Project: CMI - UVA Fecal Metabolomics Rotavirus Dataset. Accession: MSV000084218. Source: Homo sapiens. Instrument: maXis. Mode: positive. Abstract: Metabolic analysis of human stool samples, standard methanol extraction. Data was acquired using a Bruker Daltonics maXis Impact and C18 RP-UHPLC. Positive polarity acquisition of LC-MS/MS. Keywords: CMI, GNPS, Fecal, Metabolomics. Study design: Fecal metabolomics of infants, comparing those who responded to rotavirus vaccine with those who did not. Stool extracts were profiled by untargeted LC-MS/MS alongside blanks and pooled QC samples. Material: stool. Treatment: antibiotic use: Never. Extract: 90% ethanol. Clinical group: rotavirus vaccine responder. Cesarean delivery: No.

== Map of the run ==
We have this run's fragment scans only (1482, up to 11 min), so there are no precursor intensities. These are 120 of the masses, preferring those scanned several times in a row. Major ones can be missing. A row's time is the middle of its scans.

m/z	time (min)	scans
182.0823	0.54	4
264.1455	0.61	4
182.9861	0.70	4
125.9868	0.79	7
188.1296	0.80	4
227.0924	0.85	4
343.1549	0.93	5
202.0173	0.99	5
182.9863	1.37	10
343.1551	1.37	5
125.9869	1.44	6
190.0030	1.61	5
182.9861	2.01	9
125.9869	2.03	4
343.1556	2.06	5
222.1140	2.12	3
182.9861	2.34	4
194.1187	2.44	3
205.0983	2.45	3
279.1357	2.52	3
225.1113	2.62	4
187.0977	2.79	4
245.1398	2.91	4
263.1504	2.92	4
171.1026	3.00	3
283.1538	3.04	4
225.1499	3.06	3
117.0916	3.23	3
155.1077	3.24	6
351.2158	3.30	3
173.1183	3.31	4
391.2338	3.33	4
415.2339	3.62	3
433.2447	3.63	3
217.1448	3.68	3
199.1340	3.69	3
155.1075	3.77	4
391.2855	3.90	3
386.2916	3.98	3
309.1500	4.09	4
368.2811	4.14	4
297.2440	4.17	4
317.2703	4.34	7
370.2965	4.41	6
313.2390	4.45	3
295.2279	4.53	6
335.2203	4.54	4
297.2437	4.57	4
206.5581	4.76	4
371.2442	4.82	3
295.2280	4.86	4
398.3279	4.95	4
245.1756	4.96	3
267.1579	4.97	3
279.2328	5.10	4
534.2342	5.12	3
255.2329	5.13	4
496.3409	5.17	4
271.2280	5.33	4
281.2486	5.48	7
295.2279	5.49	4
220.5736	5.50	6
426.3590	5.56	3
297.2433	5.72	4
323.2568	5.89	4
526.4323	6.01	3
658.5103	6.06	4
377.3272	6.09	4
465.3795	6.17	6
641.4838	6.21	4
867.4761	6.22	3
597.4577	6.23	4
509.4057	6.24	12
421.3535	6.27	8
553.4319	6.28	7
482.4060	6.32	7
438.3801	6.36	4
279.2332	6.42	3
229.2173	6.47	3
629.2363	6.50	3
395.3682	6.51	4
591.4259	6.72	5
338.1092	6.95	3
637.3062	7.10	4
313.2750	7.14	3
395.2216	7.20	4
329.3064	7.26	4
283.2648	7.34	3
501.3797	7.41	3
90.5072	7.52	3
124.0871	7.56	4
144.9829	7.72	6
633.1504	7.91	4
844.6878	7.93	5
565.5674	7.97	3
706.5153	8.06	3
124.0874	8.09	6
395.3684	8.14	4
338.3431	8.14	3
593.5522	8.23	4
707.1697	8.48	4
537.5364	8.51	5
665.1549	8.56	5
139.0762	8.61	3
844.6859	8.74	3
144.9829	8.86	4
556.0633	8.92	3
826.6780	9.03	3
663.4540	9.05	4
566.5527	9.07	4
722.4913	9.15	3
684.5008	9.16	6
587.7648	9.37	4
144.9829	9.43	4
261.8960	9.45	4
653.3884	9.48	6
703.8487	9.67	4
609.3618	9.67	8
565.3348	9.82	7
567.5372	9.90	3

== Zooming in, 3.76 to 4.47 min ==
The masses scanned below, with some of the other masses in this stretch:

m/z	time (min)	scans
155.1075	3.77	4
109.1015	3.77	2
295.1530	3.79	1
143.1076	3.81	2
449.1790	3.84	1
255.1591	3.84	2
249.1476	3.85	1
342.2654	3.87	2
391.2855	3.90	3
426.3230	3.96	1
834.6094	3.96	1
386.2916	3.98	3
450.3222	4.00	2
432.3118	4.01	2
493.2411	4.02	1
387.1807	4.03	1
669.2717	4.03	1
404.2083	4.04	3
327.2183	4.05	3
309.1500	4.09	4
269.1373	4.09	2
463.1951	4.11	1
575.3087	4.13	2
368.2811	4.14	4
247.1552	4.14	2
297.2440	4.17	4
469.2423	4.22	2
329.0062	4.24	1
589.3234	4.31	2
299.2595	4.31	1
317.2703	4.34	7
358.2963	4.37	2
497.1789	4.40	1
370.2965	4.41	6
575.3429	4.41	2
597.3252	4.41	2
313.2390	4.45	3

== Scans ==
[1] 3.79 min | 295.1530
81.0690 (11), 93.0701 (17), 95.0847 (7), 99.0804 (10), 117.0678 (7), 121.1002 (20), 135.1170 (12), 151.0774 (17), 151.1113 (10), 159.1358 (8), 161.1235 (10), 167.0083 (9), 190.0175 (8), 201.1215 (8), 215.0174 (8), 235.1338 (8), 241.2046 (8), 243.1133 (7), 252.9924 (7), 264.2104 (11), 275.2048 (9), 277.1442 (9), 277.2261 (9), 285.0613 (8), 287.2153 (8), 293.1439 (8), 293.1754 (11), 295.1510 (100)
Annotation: Ion formula probably C11H23N2O7+. This spectrum alone may not be enough to confirm it.

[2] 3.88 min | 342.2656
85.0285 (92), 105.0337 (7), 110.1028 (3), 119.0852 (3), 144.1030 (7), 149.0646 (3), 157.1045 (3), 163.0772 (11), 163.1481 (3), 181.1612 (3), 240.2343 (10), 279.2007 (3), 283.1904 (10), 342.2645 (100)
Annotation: [M+H]+ of CAR 12:1, C19H35NO4 (rule-based lipid annotation). Double-bond position and branching are not determined.
Peak formulas, by exact mass:
85.0285 C4H5O2+
105.0337 C7H5O+
144.1030 C7H14NO2+
163.0772 C10H11O2+
240.2343 C15H30NO+
283.1904 C16H27O4+ loss of C3H9N
342.2645 C19H36NO4+ precursor

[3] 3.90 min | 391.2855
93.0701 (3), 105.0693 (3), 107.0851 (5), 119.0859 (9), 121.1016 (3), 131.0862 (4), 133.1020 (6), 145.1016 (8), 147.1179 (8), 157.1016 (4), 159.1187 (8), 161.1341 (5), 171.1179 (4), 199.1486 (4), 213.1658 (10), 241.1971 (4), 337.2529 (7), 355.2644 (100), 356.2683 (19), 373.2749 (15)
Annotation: Putatively cholic acid (C24H40O5, [M+H-H2O]+): CC(CCC(=O)O)C1CCC2C3C(O)CC4CC(O)CCC4(C)C3CC(O)C12C The isomer 1beta,3alpha,7alpha-Trihydroxy-5beta-cholan-24-oic Acid (CC(CCC(=O)O)C1CCC2C3C(O)CC4CC(O)CC(O)C4(C)C3CCC12C) fits about as well. Compound class: Lipids and lipid-like molecules > Steroids and steroid derivatives.
Peak formulas, by exact mass:
93.0701 C7H9+
105.0693 C8H9+
107.0851 C8H11+
119.0859 C9H11+
121.1016 C9H13+
131.0862 C10H11+
133.1020 C10H13+
145.1016 C11H13+
147.1179 C11H15+
157.1016 C12H13+
159.1187 C12H15+
161.1341 C12H17+
171.1179 C13H15+
199.1486 C15H19+
213.1658 C16H21+
241.1971 C18H25+
337.2529 C24H33O+ loss of 3 H2O
355.2644 C24H35O2+ loss of 2 H2O
373.2749 C24H37O3+ loss of H2O

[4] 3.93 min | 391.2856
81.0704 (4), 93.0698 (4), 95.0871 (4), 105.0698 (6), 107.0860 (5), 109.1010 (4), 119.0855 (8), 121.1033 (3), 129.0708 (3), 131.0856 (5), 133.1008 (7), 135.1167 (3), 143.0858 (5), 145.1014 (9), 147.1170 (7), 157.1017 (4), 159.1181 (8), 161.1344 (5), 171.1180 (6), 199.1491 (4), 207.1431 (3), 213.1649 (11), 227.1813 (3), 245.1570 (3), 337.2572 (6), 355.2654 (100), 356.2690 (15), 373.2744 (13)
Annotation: Ion formula C24H39O4+; adduct and structure open. (p = 1.00). Likely class: Steroids and steroid derivatives.
Peak formulas, by exact mass:
81.0704 C6H9+
105.0698 C8H9+
107.0860 C8H11+
109.1010 C8H13+
119.0855 C9H11+
131.0856 C10H11+
133.1008 C10H13+
143.0858 C11H11+
145.1014 C11H13+
147.1170 C11H15+
159.1181 C12H15+
161.1344 C12H17+
171.1180 C13H15+
213.1649 C16H21+
355.2654 C24H35O2+ loss of 2 H2O
373.2744 C24H37O3+ loss of H2O

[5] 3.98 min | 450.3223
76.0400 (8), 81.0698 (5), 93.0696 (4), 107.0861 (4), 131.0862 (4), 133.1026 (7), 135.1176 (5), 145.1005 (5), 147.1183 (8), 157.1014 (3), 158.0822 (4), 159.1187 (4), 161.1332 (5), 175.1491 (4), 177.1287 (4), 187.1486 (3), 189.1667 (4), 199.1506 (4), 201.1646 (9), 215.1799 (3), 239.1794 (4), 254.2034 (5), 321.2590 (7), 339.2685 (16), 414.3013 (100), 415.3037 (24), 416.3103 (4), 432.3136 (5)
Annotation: Formula C26H43NO5, ion [M+H]+. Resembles Glycoursodeoxycholic acid (CC(CCC(=O)NCC(=O)O)C1CCC2C3C(O)CC4CC(O)CCC4(C)C3CCC12C) but not peak for peak; possibly an isomer. The spectrum does not separate it from glycodeoxycholic acid (CC(CCC(=O)NCC(=O)O)C1CCC2C3CCC4CC(O)CCC4(C)C3CC(O)C12C). Compound class: Lipids and lipid-like molecules / Steroids and steroid derivatives.
Peak formulas, by exact mass:
76.0400 C2H6NO2+
81.0698 C6H9+
93.0696 C7H9+
107.0861 C8H11+
133.1026 C10H13+
135.1176 C10H15+
145.1005 C11H13+
147.1183 C11H15+
158.0822 C7H12NO3+
159.1187 C12H15+
161.1332 C12H17+
175.1491 C13H19+
177.1287 C12H17O+
187.1486 C14H19+
201.1646 C15H21+
215.1799 C16H23+
239.1794 C18H23+
321.2590 C24H33+
339.2685 C24H35O+
414.3013 C26H40NO3+ loss of 2 H2O
432.3136 C26H42NO4+ loss of H2O

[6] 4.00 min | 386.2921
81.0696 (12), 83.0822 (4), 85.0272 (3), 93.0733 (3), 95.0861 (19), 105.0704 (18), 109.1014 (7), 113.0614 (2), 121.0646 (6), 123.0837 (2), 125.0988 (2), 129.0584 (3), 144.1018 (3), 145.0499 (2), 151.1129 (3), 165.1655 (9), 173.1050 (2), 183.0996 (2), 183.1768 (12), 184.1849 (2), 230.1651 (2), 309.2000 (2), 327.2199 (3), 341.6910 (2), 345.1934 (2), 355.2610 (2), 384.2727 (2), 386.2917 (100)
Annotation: Ion formula C21H40NO5+; adduct and structure open. (p = 0.95).
Peak formulas, by exact mass:
81.0696 C6H9+
95.0861 C7H11+
105.0704 C8H9+
109.1014 C8H13+
113.0614 C6H9O2+
121.0646 C8H9O+
144.1018 C7H14NO2+
145.0499 C6H9O4+
151.1129 C10H15O+
165.1655 C12H21+
327.2199 C18H31O5+ loss of C3H9N
386.2917 C21H40NO5+ precursor

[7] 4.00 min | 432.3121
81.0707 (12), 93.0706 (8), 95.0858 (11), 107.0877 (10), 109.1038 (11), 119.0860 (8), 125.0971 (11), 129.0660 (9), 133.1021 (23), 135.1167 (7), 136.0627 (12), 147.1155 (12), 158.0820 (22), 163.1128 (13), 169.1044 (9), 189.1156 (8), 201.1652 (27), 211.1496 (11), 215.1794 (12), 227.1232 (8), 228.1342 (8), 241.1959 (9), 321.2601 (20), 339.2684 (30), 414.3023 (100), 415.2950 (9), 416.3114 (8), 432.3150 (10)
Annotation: Comes out with scan 5, and together they fit one molecule, C26H43NO5, as [M+H]+ there and [M+H-H2O]+ here. The ion is then C26H42NO4+.
Peak formulas, by exact mass:
81.0707 C6H9+
93.0706 C7H9+
95.0858 C7H11+
119.0860 C9H11+
125.0971 C8H13O+
133.1021 C10H13+
135.1167 C10H15+
158.0820 C7H12NO3+
163.1128 C11H15O+
201.1652 C15H21+
211.1496 C16H19+
215.1794 C16H23+
241.1959 C18H25+
321.2601 C24H33+
339.2684 C24H35O+ loss of C2H7NO3
414.3023 C26H40NO3+ loss of H2O
432.3150 C26H42NO4+ precursor

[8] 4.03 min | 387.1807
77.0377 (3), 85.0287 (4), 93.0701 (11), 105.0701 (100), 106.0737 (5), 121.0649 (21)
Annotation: [M+H]+ of C22H26O6; best candidate, uncertain: Cc1ccc(C2OC3COC(c4ccc(C)cc4)OC3C(C(O)CO)O2)cc1. (p = 0.51).
Peak formulas, by exact mass:
93.0701 C7H9+
105.0701 C8H9+
121.0649 C8H9O+
Structure candidates for C22H26O6 [M+H]+, most likely first:
Cc1ccc(C2OC3COC(c4ccc(C)cc4)OC3C(C(O)CO)O2)cc1: 0.51
Cc1ccc(C2OCC(C3OC(c4ccc(C)cc4)OC3C(O)CO)O2)cc1: 0.05
Cc1ccc(C2OCC(C(O)C(O)C3COC(c4ccc(C)cc4)O3)O2)cc1: 0.04
none of these: 0.40

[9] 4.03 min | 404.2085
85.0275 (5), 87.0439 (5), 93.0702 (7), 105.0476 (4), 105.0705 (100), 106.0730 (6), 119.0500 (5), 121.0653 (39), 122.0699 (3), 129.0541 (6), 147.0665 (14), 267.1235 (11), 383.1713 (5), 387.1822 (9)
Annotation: Appears at about the same time as scan 8, and together they fit one molecule, C22H26O6, as [M+H]+ there and [M+NH4]+ here. That would make the ion C22H30NO6+.
Peak formulas, by exact mass:
85.0275 C4H5O2+
87.0439 C4H7O2+
93.0702 C7H9+
105.0705 C8H9+
119.0500 C8H7O+
121.0653 C8H9O+
129.0541 C6H9O3+
147.0665 C6H11O4+
267.1235 C14H19O5+
387.1822 C22H27O6+ loss of NH3
Structure candidates for C22H26O6 [M+NH4]+, most likely first:
Cc1ccc(C2OC3COC(c4ccc(C)cc4)OC3C(C(O)CO)O2)cc1: 0.47
Cc1ccc(C2OCC(C(O)C(O)C3COC(c4ccc(C)cc4)O3)O2)cc1: 0.09
Cc1ccccc1C1OC2COC(c3ccccc3C)OC2C(C(O)CO)O1: 0.04
Cc1ccc(C2OCC(C3OC(c4ccc(C)cc4)OC3C(O)CO)O2)cc1: 0.03
none of these: 0.37

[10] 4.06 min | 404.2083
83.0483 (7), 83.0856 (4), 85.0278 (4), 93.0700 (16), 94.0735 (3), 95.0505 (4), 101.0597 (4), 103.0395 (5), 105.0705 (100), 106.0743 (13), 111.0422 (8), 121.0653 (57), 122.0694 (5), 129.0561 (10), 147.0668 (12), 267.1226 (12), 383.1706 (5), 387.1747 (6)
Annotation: Elutes with scan 8, and the two masses fit one molecule, C22H26O6, as [M+H]+ there and [M+NH4]+ here. That would make the ion C22H30NO6+.
Peak formulas, by exact mass:
83.0483 C5H7O+
83.0856 C6H11+
93.0700 C7H9+
101.0597 C5H9O2+
103.0395 C4H7O3+
105.0705 C8H9+
121.0653 C8H9O+
129.0561 C6H9O3+
147.0668 C6H11O4+
267.1226 C14H19O5+
Structure candidates for C22H26O6 [M+NH4]+, most likely first:
Cc1ccc(C2OC3COC(c4ccc(C)cc4)OC3C(C(O)CO)O2)cc1: 0.47
Cc1ccc(C2OCC(C(O)C(O)C3COC(c4ccc(C)cc4)O3)O2)cc1: 0.09
Cc1ccccc1C1OC2COC(c3ccccc3C)OC2C(C(O)CO)O1: 0.04
Cc1ccc(C2OCC(C3OC(c4ccc(C)cc4)OC3C(O)CO)O2)cc1: 0.03
none of these: 0.37

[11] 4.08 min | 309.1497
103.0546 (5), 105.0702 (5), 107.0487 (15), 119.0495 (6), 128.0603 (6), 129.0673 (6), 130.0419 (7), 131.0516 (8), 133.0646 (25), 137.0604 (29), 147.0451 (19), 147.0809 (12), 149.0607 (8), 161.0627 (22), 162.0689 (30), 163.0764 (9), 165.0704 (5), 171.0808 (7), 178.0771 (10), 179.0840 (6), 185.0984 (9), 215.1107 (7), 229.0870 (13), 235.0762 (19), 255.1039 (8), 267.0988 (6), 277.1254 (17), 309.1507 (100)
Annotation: Ion formula C20H21O3+; adduct and structure open. (p = 0.98).
Peak formulas, by exact mass:
103.0546 C8H7+
105.0702 C8H9+
107.0487 C7H7O+
119.0495 C8H7O+
133.0646 C9H9O+
137.0604 C8H9O2+
147.0451 C9H7O2+
147.0809 C10H11O+
149.0607 C9H9O2+
163.0764 C10H11O2+
165.0704 C13H9+
171.0808 C12H11O+
229.0870 C14H13O3+ loss of C6H8
235.0762 C16H11O2+ loss of C4H10O
255.1039 C16H15O3+ loss of C4H6
277.1254 C19H17O2+ loss of CH4O
309.1507 C20H21O3+ precursor

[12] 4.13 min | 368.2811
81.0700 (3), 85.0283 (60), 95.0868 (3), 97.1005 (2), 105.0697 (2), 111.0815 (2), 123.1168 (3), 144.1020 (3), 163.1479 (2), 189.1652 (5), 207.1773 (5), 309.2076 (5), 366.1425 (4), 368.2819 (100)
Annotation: Fragments are those of a acylcarnitine. Mass fits CAR 14:2, C21H37NO4, as [M+H]+.
Peak formulas, by exact mass:
81.0700 C6H9+
85.0283 C4H5O2+
95.0868 C7H11+
123.1168 C9H15+
144.1020 C7H14NO2+
163.1479 C12H19+
189.1652 C14H21+
309.2076 C18H29O4+ loss of C3H9N
368.2819 C21H38NO4+ precursor

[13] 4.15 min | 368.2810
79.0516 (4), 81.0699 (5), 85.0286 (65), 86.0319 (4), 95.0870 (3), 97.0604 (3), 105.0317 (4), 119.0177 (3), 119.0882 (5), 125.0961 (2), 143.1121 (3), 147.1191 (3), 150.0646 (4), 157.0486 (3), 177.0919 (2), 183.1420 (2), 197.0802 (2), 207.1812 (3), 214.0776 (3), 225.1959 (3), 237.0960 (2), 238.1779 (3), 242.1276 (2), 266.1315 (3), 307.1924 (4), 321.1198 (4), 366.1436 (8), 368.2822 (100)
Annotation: Ion formula C21H38NO4+; adduct and structure open. (p = 0.93). Likely class: Fatty Acyls.
Peak formulas, by exact mass:
81.0699 C6H9+
85.0286 C4H5O2+
95.0870 C7H11+
368.2822 C21H38NO4+ precursor

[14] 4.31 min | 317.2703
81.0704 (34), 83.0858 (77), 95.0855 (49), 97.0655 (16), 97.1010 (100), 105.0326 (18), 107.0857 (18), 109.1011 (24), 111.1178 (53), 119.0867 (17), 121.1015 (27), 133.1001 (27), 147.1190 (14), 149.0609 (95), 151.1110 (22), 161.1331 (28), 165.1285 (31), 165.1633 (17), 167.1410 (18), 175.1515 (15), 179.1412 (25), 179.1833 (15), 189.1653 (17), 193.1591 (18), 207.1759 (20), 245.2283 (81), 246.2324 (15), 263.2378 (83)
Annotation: C18H37O4+; most likely C18H36O4 as [M+H]+. No structure assigned. (p = 0.95). Likely class: Fatty Acyls.
Peak formulas, by exact mass:
81.0704 C6H9+
83.0858 C6H11+
95.0855 C7H11+
97.0655 C6H9O+
97.1010 C7H13+
107.0857 C8H11+
109.1011 C8H13+
111.1178 C8H15+
119.0867 C9H11+
121.1015 C9H13+
151.1110 C10H15O+
161.1331 C12H17+
165.1285 C11H17O+
165.1633 C12H21+
245.2283 C18H29+
263.2378 C18H31O+ loss of 3 H2O

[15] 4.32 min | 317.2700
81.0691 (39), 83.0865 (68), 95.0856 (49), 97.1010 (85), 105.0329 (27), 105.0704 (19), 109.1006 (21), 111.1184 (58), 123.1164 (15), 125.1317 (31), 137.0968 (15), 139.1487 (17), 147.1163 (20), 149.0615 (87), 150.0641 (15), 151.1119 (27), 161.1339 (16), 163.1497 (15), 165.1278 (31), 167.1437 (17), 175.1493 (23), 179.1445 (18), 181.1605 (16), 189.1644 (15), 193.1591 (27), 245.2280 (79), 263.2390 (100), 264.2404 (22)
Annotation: C18H37O4+; most likely C18H36O4 as [M+H]+. No structure assigned. (p = 0.96). Likely class: Fatty Acyls.
Peak formulas, by exact mass:
81.0691 C6H9+
83.0865 C6H11+
95.0856 C7H11+
97.1010 C7H13+
105.0704 C8H9+
109.1006 C8H13+
111.1184 C8H15+
123.1164 C9H15+
125.1317 C9H17+
137.0968 C9H13O+
139.1487 C10H19+
147.1163 C11H15+
151.1119 C10H15O+
161.1339 C12H17+
163.1497 C12H19+
165.1278 C11H17O+
167.1437 C11H19O+
245.2280 C18H29+
263.2390 C18H31O+ loss of 3 H2O

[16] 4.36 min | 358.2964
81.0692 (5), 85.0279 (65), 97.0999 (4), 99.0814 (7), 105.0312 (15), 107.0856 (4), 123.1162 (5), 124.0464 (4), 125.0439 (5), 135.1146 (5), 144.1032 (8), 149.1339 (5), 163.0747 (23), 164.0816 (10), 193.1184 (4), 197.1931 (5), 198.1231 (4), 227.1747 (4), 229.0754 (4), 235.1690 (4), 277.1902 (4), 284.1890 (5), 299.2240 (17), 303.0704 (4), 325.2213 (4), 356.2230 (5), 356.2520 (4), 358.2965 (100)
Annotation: Fragments are those of a acylcarnitine. Mass fits CAR 13:0, C20H39NO4, as [M+H]+. The spectrum gives chain length, not branching or attachment site.
Peak formulas, by exact mass:
81.0692 C6H9+
85.0279 C4H5O2+
99.0814 C6H11O+
107.0856 C8H11+
123.1162 C9H15+
144.1032 C7H14NO2+
149.1339 C11H17+
163.0747 C10H11O2+
299.2240 C17H31O4+ loss of C3H9N
358.2965 C20H40NO4+ precursor

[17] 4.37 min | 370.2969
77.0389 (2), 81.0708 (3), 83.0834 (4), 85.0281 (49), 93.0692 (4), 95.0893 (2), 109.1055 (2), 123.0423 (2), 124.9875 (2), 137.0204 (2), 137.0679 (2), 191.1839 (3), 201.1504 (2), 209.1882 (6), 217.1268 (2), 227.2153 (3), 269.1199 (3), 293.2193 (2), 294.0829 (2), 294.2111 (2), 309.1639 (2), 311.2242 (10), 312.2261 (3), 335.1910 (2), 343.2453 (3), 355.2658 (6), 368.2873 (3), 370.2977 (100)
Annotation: Ion formula C21H40NO4+; adduct and structure open. (p = 0.98).
Peak formulas, by exact mass:
77.0389 C6H5+
81.0708 C6H9+
85.0281 C4H5O2+
93.0692 C7H9+
201.1504 C11H21O3+
311.2242 C18H31O4+ loss of C3H9N
370.2977 C21H40NO4+ precursor

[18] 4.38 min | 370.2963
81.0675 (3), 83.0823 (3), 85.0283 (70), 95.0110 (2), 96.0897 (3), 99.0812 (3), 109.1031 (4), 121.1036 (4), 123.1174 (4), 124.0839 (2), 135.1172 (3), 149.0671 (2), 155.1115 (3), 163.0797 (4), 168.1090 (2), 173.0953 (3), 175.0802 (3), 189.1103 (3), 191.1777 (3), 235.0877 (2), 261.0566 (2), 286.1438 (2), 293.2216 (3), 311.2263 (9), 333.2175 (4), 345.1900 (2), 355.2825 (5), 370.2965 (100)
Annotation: Ion formula C21H40NO4+; adduct and structure open. (p = 0.99).
Peak formulas, by exact mass:
85.0283 C4H5O2+
123.1174 C9H15+
135.1172 C10H15+
370.2965 C21H40NO4+ precursor

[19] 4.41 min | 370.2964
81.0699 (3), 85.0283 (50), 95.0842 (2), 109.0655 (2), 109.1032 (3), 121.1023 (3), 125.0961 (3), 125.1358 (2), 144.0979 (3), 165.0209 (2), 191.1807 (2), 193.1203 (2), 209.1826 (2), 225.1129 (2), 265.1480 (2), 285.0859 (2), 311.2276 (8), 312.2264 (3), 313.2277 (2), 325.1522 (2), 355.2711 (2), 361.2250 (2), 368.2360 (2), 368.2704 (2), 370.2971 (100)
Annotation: Ion formula C21H40NO4+; adduct and structure open. (p = 0.99).
Peak formulas, by exact mass:
81.0699 C6H9+
85.0283 C4H5O2+
121.1023 C9H13+
125.0961 C8H13O+
191.1807 C14H23+
370.2971 C21H40NO4+ precursor

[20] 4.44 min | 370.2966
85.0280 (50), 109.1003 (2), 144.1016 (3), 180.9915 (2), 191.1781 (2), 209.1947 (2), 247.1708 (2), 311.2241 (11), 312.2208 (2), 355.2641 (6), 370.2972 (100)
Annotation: Fragments are those of a acylcarnitine. Mass fits CAR 14:1, C21H39NO4, as [M+H]+. The chain is known only by its carbons and double bonds.
Peak formulas, by exact mass:
85.0280 C4H5O2+
144.1016 C7H14NO2+
311.2241 C18H31O4+ loss of C3H9N
370.2972 C21H40NO4+ precursor

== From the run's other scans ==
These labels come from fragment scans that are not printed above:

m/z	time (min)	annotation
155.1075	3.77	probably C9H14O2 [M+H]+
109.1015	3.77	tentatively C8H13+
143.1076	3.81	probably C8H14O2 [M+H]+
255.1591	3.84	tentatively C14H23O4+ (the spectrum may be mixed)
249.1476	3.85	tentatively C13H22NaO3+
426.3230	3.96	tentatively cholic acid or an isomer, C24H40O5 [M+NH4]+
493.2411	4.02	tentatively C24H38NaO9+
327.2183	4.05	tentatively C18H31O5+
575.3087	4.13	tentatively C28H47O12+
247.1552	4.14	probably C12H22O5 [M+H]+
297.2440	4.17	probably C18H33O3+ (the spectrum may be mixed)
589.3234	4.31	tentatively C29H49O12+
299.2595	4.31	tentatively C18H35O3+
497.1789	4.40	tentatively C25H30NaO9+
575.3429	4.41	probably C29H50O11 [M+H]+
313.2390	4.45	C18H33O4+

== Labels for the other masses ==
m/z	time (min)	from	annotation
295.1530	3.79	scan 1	tentatively C11H23N2O7+
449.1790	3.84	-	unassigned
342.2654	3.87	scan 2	CAR 12:1, C19H35NO4 [M+H]+
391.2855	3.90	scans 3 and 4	putatively cholic acid or an isomer, C24H40O5 [M+H-H2O]+
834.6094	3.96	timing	probably [2M+NH4]+ of the molecule that gives 391.2855 (putatively cholic acid or an isomer)
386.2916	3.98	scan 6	C21H40NO5+
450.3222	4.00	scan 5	tentatively Glycoursodeoxycholic acid or an isomer, C26H43NO5 [M+H]+
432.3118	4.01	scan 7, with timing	probably [M+H-H2O]+ of the molecule that gives 450.3222 (tentatively Glycoursodeoxycholic acid or an isomer)
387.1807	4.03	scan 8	tentatively Cc1ccc(C2OC3COC(c4ccc(C)cc4)OC3C(C(O)CO)O2)cc1, C22H26O6 [M+H]+
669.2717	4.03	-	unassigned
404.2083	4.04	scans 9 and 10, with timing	probably [M+NH4]+ of the molecule that gives 387.1807 (C22H26O6)
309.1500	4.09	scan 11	C20H21O3+
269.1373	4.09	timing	probably [M+Na]+ of the molecule that gives 247.1552 (C12H22O5)
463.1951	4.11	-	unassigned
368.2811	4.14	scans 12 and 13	CAR 14:2, C21H37NO4 [M+H]+
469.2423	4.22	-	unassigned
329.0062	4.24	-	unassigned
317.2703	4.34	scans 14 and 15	probably C18H36O4 [M+H]+
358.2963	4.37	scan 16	CAR 13:0, C20H39NO4 [M+H]+
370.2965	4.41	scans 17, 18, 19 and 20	CAR 14:1, C21H39NO4 [M+H]+
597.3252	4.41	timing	probably [M+Na]+ of the molecule that gives 575.3429 (C29H50O11)

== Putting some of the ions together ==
- At 3.90 min, 2 masses probably come from one molecule, putatively cholic acid or an isomer (C24H40O5): 391.2855 [M+H-H2O]+ and 834.6094 [2M+NH4]+.
- At 4.00 min, 2 masses probably come from one molecule, tentatively Glycoursodeoxycholic acid or an isomer (C26H43NO5): 450.3222 [M+H]+ and 432.3118 [M+H-H2O]+.
- At 4.03 min, 2 masses probably come from one molecule, tentatively Cc1ccc(C2OC3COC(c4ccc(C)cc4)OC3C(C(O)CO)O2)cc1 (C22H26O6): 387.1807 [M+H]+ and 404.2083 [M+NH4]+.
- At 4.14 min, 2 masses probably come from one molecule, C12H22O5: 247.1552 [M+H]+ and 269.1373 [M+Na]+.
- At 4.41 min, 2 masses probably come from one molecule, C29H50O11: 575.3429 [M+H]+ and 597.3252 [M+Na]+.